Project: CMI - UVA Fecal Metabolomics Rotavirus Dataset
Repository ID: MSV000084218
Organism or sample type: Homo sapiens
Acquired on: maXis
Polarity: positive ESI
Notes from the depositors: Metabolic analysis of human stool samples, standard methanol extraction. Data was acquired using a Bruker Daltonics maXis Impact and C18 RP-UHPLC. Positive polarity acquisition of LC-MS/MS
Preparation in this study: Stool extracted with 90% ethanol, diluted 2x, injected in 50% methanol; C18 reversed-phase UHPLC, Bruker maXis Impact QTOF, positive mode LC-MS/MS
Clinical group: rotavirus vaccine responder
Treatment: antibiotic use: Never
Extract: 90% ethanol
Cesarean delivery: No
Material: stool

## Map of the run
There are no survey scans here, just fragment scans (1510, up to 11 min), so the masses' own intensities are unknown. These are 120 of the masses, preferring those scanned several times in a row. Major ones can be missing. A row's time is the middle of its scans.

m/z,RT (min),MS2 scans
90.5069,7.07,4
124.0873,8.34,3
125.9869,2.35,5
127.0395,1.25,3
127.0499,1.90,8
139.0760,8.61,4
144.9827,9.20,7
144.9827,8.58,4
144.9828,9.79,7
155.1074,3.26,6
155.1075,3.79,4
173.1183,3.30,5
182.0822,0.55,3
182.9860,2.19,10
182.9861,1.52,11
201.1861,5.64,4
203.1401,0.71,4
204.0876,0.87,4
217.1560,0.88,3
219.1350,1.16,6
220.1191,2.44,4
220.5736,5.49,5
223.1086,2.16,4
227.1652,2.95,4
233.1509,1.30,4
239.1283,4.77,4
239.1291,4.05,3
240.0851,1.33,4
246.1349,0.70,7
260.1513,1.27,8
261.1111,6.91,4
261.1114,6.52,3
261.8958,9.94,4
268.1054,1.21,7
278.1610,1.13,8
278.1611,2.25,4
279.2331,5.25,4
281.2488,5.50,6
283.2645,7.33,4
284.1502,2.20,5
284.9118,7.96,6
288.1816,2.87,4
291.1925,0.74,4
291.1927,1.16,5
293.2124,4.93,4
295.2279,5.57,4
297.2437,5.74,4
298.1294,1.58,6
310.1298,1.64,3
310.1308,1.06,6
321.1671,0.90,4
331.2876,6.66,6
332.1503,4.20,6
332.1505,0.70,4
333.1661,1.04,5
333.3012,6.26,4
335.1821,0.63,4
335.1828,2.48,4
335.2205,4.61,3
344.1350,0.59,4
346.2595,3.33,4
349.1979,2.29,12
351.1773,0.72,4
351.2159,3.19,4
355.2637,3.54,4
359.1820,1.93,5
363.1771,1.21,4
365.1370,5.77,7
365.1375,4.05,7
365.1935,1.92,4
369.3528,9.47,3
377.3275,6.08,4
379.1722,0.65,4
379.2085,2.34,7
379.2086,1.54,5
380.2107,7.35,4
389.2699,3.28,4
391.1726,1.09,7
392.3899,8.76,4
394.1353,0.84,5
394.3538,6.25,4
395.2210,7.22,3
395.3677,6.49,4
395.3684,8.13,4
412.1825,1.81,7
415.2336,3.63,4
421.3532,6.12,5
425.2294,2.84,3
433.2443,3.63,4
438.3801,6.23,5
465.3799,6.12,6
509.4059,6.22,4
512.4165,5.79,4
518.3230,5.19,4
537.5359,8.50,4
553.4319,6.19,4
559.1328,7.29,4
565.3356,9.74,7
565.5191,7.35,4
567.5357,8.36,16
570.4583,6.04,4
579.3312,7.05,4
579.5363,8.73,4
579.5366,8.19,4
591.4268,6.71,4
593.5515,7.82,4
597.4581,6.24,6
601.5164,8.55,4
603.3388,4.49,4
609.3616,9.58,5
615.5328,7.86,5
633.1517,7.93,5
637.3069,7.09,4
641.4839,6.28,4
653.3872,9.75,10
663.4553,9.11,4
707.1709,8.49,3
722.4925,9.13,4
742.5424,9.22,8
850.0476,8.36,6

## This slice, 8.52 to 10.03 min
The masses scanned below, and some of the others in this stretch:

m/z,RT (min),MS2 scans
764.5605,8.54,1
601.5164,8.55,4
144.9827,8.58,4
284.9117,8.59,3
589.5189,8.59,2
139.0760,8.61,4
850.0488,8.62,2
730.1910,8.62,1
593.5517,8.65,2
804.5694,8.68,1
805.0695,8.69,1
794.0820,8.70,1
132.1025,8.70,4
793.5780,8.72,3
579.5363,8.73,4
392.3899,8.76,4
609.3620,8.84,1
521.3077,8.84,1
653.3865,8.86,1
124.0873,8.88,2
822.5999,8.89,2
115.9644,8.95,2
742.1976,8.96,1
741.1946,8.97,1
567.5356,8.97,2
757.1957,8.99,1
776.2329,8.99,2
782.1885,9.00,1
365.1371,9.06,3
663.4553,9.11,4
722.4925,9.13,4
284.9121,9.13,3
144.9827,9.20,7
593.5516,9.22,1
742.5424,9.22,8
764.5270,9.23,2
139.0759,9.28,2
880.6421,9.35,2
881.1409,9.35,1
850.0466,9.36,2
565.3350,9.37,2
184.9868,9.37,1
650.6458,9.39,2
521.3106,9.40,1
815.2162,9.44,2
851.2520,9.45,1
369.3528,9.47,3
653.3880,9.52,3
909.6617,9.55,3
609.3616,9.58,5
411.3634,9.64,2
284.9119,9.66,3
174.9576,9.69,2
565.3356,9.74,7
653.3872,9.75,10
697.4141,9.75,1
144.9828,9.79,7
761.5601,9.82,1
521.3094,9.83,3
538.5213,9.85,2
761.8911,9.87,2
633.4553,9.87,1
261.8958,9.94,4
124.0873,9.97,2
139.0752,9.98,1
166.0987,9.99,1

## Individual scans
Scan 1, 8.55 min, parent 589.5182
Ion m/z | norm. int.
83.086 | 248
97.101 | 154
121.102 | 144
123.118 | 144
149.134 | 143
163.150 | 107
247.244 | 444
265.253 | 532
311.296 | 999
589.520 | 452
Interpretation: C36H70NaO4+; most likely C36H70O4 as [M+Na]+. No structure assigned. Estimated probability 0.75. Class: Fatty Acyls.
Peak formulas, by exact mass: 83.086: C6H11+; 97.101: C7H13+; 121.102: C9H13+; 123.118: C9H15+; 149.134: C11H17+; 163.150: C12H19+; 247.244: C18H31+; 265.253: C18H33O+; 311.296: C20H39O2+; 589.520: C36H70NaO4+ (precursor)

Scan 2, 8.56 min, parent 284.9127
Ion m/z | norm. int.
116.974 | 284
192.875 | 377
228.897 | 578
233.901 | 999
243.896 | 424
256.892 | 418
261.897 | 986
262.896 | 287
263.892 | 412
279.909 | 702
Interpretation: Reads as inorganic or metal-containing ion. A better scan would help confirm this. Estimated probability 0.77.

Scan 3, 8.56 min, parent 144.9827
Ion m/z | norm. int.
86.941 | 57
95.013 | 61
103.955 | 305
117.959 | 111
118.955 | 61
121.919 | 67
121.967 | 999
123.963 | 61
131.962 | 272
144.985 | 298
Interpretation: Reads as inorganic or metal-containing ion. Estimated probability 0.80.

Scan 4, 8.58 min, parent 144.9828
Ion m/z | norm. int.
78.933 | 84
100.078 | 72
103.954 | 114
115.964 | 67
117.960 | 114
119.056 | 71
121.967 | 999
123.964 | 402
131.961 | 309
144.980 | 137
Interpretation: Reads as inorganic or metal-containing ion. Estimated probability 0.80.

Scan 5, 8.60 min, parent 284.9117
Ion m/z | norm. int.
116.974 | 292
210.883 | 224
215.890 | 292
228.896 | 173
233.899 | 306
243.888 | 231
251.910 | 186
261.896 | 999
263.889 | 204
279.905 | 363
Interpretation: Reads as inorganic or metal-containing ion. Estimated probability 0.80.

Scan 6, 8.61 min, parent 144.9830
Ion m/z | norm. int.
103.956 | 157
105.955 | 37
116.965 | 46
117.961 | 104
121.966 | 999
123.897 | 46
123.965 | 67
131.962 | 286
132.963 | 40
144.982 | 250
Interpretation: Likely iron adduct ion: FeC3H7NO2+. Estimated probability 0.95.

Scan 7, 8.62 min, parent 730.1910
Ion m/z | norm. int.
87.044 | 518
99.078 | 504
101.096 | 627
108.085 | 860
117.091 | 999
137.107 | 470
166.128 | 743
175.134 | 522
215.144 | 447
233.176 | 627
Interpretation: Small ions: 137.107 C8H13N2+, 87.044 C4H7O2+. No confident formula. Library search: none.

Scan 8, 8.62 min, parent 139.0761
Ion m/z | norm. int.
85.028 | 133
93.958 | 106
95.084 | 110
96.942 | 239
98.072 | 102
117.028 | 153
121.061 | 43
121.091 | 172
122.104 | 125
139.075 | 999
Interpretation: C8H11O2+; most likely C8H10O2 as [M+H]+. No structure assigned.

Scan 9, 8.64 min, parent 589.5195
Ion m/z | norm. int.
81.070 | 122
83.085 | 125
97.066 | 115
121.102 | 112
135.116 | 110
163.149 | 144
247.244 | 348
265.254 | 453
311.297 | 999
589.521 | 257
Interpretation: C36H70NaO4+; most likely C36H70O4 as [M+Na]+. No structure assigned. Estimated probability 0.75. Class: Fatty Acyls.
Peak formulas, by exact mass: 81.070: C6H9+; 83.085: C6H11+; 97.066: C6H9O+; 121.102: C9H13+; 135.116: C10H15+; 163.149: C12H19+; 247.244: C18H31+; 265.254: C18H33O+; 311.297: C20H39O2+; 589.521: C36H70NaO4+ (precursor)

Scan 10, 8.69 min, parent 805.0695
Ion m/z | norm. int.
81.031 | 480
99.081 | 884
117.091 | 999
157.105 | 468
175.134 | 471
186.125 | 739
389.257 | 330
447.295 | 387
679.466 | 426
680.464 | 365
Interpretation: Small ions: 99.081 C6H11O+. No confident formula. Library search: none.

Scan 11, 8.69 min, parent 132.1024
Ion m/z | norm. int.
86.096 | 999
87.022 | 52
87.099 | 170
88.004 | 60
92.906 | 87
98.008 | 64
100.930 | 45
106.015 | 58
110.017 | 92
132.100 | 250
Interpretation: [M+H]+ of C6H13NO2; a weak lead is Leucine, CC(C)CC(N)C(=O)O or something close to it. Estimated probability 0.50. Class: Carboxylic acids and derivatives.
Peak formulas, by exact mass: 86.096: C5H12N+ (loss of CH2O2)

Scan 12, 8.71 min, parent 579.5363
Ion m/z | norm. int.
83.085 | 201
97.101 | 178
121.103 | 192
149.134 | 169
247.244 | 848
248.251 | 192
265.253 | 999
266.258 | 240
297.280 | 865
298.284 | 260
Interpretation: Best ion formula, uncertain: C37H71O4+. Estimated probability 0.61.
Peak formulas, by exact mass: 83.085: C6H11+; 97.101: C7H13+; 121.103: C9H13+; 149.134: C11H17+; 247.244: C18H31+; 265.253: C18H33O+; 297.280: C19H37O2+

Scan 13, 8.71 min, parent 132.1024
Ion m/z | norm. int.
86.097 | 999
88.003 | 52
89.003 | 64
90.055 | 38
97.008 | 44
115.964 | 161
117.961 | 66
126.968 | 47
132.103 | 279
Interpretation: [M+H]+ of C6H13NO2; a weak lead is Leucine, CC(C)CC(N)C(=O)O or something close to it. Estimated probability 0.52. Class: Carboxylic acids and derivatives.
Peak formulas, by exact mass: 86.097: C5H12N+ (loss of CH2O2); 132.103: C6H14NO2+ (precursor)

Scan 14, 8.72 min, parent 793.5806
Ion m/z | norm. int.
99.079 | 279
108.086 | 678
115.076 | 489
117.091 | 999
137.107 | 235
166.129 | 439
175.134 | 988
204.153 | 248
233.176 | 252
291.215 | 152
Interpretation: Small ions: 115.076 C6H11O2+. No confident formula. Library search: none.

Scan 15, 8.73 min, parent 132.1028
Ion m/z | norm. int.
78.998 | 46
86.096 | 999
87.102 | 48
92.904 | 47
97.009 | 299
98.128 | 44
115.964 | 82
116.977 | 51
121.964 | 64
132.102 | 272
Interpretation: [M+H]+ of C6H13NO2; a weak lead is Leucine, CC(C)CC(N)C(=O)O or something close to it. Estimated probability 0.51. Class: Carboxylic acids and derivatives.
Peak formulas, by exact mass: 86.096: C5H12N+ (loss of CH2O2); 132.102: C6H14NO2+ (precursor)

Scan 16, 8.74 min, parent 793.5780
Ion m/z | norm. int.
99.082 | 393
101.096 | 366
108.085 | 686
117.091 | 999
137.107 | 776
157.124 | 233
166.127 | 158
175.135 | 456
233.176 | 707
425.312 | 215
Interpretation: Small ions: 157.124 C9H17O2+, 99.082 C6H11O+. No confident formula. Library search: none.

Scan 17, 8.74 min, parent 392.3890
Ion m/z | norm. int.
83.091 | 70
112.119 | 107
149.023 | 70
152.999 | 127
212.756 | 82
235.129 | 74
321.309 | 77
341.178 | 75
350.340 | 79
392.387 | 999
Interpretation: Neutral losses: C3H6 to 350.340. No confident formula. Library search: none.

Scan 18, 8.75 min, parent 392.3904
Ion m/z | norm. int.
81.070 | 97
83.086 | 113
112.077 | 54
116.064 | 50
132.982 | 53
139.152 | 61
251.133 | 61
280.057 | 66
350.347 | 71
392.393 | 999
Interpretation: Best ion formula, uncertain: C26H50NO+.

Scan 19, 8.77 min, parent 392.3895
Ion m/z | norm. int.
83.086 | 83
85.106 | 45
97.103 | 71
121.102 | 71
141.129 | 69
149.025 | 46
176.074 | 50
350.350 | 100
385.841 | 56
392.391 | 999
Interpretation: Small ions: 141.129 C9H17O+, 121.102 C9H13+, 97.103 C7H13+, 83.086 C6H11+. No confident formula. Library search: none.

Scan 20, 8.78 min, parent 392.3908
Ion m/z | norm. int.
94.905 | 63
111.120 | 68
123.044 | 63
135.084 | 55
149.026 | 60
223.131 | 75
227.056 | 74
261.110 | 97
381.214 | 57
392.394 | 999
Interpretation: No confident formula. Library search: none.

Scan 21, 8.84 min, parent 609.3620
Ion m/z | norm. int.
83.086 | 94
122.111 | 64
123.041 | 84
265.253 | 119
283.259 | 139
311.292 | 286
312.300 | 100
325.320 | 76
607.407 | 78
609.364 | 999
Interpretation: Small ions: 83.086 C6H11+. No confident formula. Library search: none.

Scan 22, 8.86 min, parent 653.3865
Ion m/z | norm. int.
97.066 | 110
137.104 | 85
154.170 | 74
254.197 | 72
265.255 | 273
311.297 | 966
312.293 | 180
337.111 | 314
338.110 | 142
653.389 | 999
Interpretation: No confident formula. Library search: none.

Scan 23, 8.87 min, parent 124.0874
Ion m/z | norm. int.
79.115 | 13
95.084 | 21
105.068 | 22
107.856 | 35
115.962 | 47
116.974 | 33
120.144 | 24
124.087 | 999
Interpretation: C6H10N3+; most likely C6H9N3 as [M+H]+. No structure assigned.

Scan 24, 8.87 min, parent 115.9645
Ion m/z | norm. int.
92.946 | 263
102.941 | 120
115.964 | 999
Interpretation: Reads as inorganic or metal-containing ion. A better scan would help confirm this. Estimated probability 0.70.

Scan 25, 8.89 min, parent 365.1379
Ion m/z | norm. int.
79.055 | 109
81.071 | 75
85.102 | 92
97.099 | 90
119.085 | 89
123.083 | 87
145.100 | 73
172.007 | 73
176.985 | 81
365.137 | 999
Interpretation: Best ion formula, uncertain: C20H22NaO5+. A better scan would help confirm this.

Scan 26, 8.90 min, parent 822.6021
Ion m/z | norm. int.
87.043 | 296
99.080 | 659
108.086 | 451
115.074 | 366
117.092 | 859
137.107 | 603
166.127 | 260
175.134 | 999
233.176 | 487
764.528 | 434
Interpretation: Small ions: 137.107 C8H13N2+, 87.043 C4H7O2+. No confident formula. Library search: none.

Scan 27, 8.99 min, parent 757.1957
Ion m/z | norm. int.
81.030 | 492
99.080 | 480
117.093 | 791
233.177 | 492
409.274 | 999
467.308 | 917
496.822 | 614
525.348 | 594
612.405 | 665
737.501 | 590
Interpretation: No confident formula. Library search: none.

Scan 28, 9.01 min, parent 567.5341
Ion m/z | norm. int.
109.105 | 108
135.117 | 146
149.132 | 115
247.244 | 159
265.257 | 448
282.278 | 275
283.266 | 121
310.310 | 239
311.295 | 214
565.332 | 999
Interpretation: Best ion formula, uncertain: C36H71O4+. Some main peaks are unassigned, so the spectrum may be mixed.

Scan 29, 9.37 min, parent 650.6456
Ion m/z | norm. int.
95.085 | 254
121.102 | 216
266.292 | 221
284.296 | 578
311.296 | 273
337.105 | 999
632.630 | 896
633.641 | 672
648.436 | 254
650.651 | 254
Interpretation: Best ion formula, uncertain: C42H84NO3+. Some main peaks are unassigned, so the spectrum may be mixed.

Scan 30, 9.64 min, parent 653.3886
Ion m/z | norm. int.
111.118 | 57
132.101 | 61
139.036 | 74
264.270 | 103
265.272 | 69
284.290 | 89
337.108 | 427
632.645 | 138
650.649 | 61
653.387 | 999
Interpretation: Best ion formula, uncertain: C35H57O11+. A better scan would help confirm this.

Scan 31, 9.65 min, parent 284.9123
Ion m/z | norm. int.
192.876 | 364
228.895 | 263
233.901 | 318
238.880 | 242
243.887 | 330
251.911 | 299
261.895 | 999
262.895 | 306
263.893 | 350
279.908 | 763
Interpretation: Reads as inorganic or metal-containing ion. Estimated probability 0.80.

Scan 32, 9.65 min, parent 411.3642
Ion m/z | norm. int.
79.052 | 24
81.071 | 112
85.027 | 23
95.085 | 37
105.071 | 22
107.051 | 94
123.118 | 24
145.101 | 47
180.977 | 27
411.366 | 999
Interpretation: Composition C29H47O+; not identified further. A better scan would help confirm this.

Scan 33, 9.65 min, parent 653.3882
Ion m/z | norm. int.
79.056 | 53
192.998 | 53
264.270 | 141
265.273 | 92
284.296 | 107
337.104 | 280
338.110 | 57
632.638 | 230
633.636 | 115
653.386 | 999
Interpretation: Best ion formula, uncertain: C35H57O11+. A better scan would help confirm this.

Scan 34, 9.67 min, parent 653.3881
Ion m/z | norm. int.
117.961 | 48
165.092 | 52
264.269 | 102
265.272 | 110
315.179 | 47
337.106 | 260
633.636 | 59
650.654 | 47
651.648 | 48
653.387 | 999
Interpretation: Best ion formula, uncertain: C35H57O11+. A better scan would help confirm this.

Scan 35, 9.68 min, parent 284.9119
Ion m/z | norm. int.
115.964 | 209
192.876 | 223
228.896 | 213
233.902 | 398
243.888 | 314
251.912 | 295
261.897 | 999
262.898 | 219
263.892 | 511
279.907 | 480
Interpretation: Reads as inorganic or metal-containing ion. Estimated probability 0.80.

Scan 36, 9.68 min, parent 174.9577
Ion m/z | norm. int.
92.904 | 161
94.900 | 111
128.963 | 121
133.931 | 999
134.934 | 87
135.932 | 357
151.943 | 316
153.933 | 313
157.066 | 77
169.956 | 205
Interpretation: Reads as inorganic or metal-containing ion. Estimated probability 0.80.

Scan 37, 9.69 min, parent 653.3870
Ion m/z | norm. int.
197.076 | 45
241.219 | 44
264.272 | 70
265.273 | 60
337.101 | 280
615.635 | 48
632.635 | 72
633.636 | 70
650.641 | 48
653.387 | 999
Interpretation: Best ion formula, uncertain: C35H57O11+. A better scan would help confirm this.

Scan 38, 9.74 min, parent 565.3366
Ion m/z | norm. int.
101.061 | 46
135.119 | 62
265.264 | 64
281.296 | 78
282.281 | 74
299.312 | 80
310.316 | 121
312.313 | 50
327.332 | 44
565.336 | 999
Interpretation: Small ions: 101.061 C5H9O2+. No confident formula. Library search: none.

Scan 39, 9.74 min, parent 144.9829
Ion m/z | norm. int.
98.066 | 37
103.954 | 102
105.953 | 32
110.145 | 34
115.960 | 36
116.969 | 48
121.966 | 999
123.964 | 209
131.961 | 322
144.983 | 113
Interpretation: Reads as inorganic or metal-containing ion. Estimated probability 0.80.

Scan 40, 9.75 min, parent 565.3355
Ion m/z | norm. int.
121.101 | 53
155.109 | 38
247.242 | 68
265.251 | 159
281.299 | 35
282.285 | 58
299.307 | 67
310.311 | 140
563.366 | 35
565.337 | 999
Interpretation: No confident formula. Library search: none.

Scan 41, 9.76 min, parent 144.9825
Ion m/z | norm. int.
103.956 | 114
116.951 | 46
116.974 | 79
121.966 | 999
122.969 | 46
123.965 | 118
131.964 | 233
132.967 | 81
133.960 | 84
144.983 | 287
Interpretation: Reads as inorganic or metal-containing ion. Estimated probability 0.80.

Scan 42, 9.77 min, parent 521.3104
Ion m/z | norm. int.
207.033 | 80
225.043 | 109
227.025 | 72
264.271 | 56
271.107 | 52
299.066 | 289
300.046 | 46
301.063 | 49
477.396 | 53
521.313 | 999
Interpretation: Reads as siloxane background ion. A better scan would help confirm this. Estimated probability 0.93.

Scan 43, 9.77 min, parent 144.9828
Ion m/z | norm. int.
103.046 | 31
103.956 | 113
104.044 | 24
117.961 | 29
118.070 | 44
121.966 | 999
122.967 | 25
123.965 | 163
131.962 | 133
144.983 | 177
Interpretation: Reads as inorganic or metal-containing ion. Estimated probability 0.80.

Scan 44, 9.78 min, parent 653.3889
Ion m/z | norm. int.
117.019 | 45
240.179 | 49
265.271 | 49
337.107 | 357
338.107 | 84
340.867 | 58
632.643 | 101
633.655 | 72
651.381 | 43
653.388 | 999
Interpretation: Best ion formula, uncertain: C35H57O11+. A better scan would help confirm this.

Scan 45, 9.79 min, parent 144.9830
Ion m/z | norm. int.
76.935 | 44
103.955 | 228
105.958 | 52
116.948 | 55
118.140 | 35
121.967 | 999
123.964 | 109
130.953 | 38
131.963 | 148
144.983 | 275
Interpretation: Reads as inorganic or metal-containing ion. Estimated probability 0.80.

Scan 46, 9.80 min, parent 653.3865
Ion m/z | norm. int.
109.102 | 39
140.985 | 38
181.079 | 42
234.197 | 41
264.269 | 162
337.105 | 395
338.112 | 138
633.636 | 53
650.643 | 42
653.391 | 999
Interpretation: Small ions: 109.102 C8H13+. No confident formula. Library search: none.

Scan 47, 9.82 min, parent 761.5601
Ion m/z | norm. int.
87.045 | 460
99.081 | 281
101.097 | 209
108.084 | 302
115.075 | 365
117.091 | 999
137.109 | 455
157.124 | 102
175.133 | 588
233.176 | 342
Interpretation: Small ions: 101.097 C6H13O+, 99.081 C6H11O+, 87.045 C4H7O2+. No confident formula. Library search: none.

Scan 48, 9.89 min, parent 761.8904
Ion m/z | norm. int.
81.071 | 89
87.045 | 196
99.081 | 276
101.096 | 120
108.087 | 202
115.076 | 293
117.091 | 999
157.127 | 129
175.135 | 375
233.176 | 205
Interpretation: Small ions: 87.045 C4H7O2+, 81.071 C6H9+. No confident formula. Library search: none.

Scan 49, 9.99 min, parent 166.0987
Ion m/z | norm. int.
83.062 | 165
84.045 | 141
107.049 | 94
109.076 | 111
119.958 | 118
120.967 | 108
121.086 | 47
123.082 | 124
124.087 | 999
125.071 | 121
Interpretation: Neutral losses: C2H2O to 124.087. Small ions: 123.082 C8H11O+, 84.045 C4H6NO+, 83.062 C4H7N2+. Tentative formulas, best first: C8H12N3O+, score 0.30. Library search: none.

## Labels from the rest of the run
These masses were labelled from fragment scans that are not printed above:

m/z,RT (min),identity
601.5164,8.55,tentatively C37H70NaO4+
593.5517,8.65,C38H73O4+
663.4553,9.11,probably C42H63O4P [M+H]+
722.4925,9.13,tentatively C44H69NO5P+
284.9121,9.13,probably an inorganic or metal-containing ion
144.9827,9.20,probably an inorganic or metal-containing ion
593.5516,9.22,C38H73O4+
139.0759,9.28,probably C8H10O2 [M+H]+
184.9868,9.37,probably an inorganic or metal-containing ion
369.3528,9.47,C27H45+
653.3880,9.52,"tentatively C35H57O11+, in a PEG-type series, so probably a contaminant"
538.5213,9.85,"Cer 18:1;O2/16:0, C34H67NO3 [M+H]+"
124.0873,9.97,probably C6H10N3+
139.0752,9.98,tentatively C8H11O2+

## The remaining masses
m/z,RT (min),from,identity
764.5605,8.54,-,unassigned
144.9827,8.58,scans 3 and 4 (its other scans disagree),probably an inorganic or metal-containing ion
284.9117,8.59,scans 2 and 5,probably an inorganic or metal-containing ion
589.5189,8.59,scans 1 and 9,probably C36H70O4 [M+Na]+
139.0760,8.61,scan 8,probably C8H10O2 [M+H]+
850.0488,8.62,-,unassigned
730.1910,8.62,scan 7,unassigned
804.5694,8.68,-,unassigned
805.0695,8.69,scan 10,unassigned
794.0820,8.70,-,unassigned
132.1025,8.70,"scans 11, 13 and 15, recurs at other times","tentatively Leucine or an isomer, C6H13NO2 [M+H]+ (perhaps background, or a peak's tail)"
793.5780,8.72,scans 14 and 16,unassigned
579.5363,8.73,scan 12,tentatively C37H71O4+
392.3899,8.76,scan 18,tentatively C26H50NO+
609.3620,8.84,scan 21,unassigned
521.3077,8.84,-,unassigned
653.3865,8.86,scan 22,unassigned
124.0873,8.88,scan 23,probably C6H9N3 [M+H]+
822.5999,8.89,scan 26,unassigned
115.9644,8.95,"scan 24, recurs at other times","probably an inorganic or metal-containing ion (perhaps background, or a peak's tail)"
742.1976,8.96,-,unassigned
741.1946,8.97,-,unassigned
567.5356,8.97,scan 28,tentatively C36H71O4+ (the spectrum may be mixed)
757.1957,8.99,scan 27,unassigned
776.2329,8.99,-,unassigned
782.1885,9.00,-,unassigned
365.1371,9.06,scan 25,tentatively C20H22NaO5+
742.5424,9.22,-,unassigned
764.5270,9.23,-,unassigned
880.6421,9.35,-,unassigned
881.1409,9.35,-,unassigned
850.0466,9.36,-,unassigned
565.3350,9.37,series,"likely a PEG-type polymer or detergent, in a series 44.026 Da apart in neutral mass"
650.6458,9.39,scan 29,tentatively C42H84NO3+ (the spectrum may be mixed)
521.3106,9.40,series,"likely a PEG-type polymer or detergent, in a series 44.026 Da apart in neutral mass"
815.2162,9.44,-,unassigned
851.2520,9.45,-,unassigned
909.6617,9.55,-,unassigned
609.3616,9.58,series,"likely a PEG-type polymer or detergent, in a series 44.026 Da apart in neutral mass"
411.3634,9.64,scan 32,probably C29H47O+
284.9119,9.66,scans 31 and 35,probably an inorganic or metal-containing ion
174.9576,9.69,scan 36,probably an inorganic or metal-containing ion
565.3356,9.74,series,"likely a PEG-type polymer or detergent, in a series 44.026 Da apart in neutral mass"
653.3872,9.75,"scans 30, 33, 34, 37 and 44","tentatively C35H57O11+, in a PEG-type series, so probably a contaminant"
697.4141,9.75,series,"likely a PEG-type polymer or detergent, in a series 44.026 Da apart in neutral mass"
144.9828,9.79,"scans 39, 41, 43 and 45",probably an inorganic or metal-containing ion
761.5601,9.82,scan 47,unassigned
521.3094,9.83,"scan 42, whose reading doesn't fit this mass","likely a PEG-type polymer or detergent, in a series 44.026 Da apart in neutral mass"
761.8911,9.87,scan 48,unassigned
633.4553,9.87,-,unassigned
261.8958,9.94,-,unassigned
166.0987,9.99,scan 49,unassigned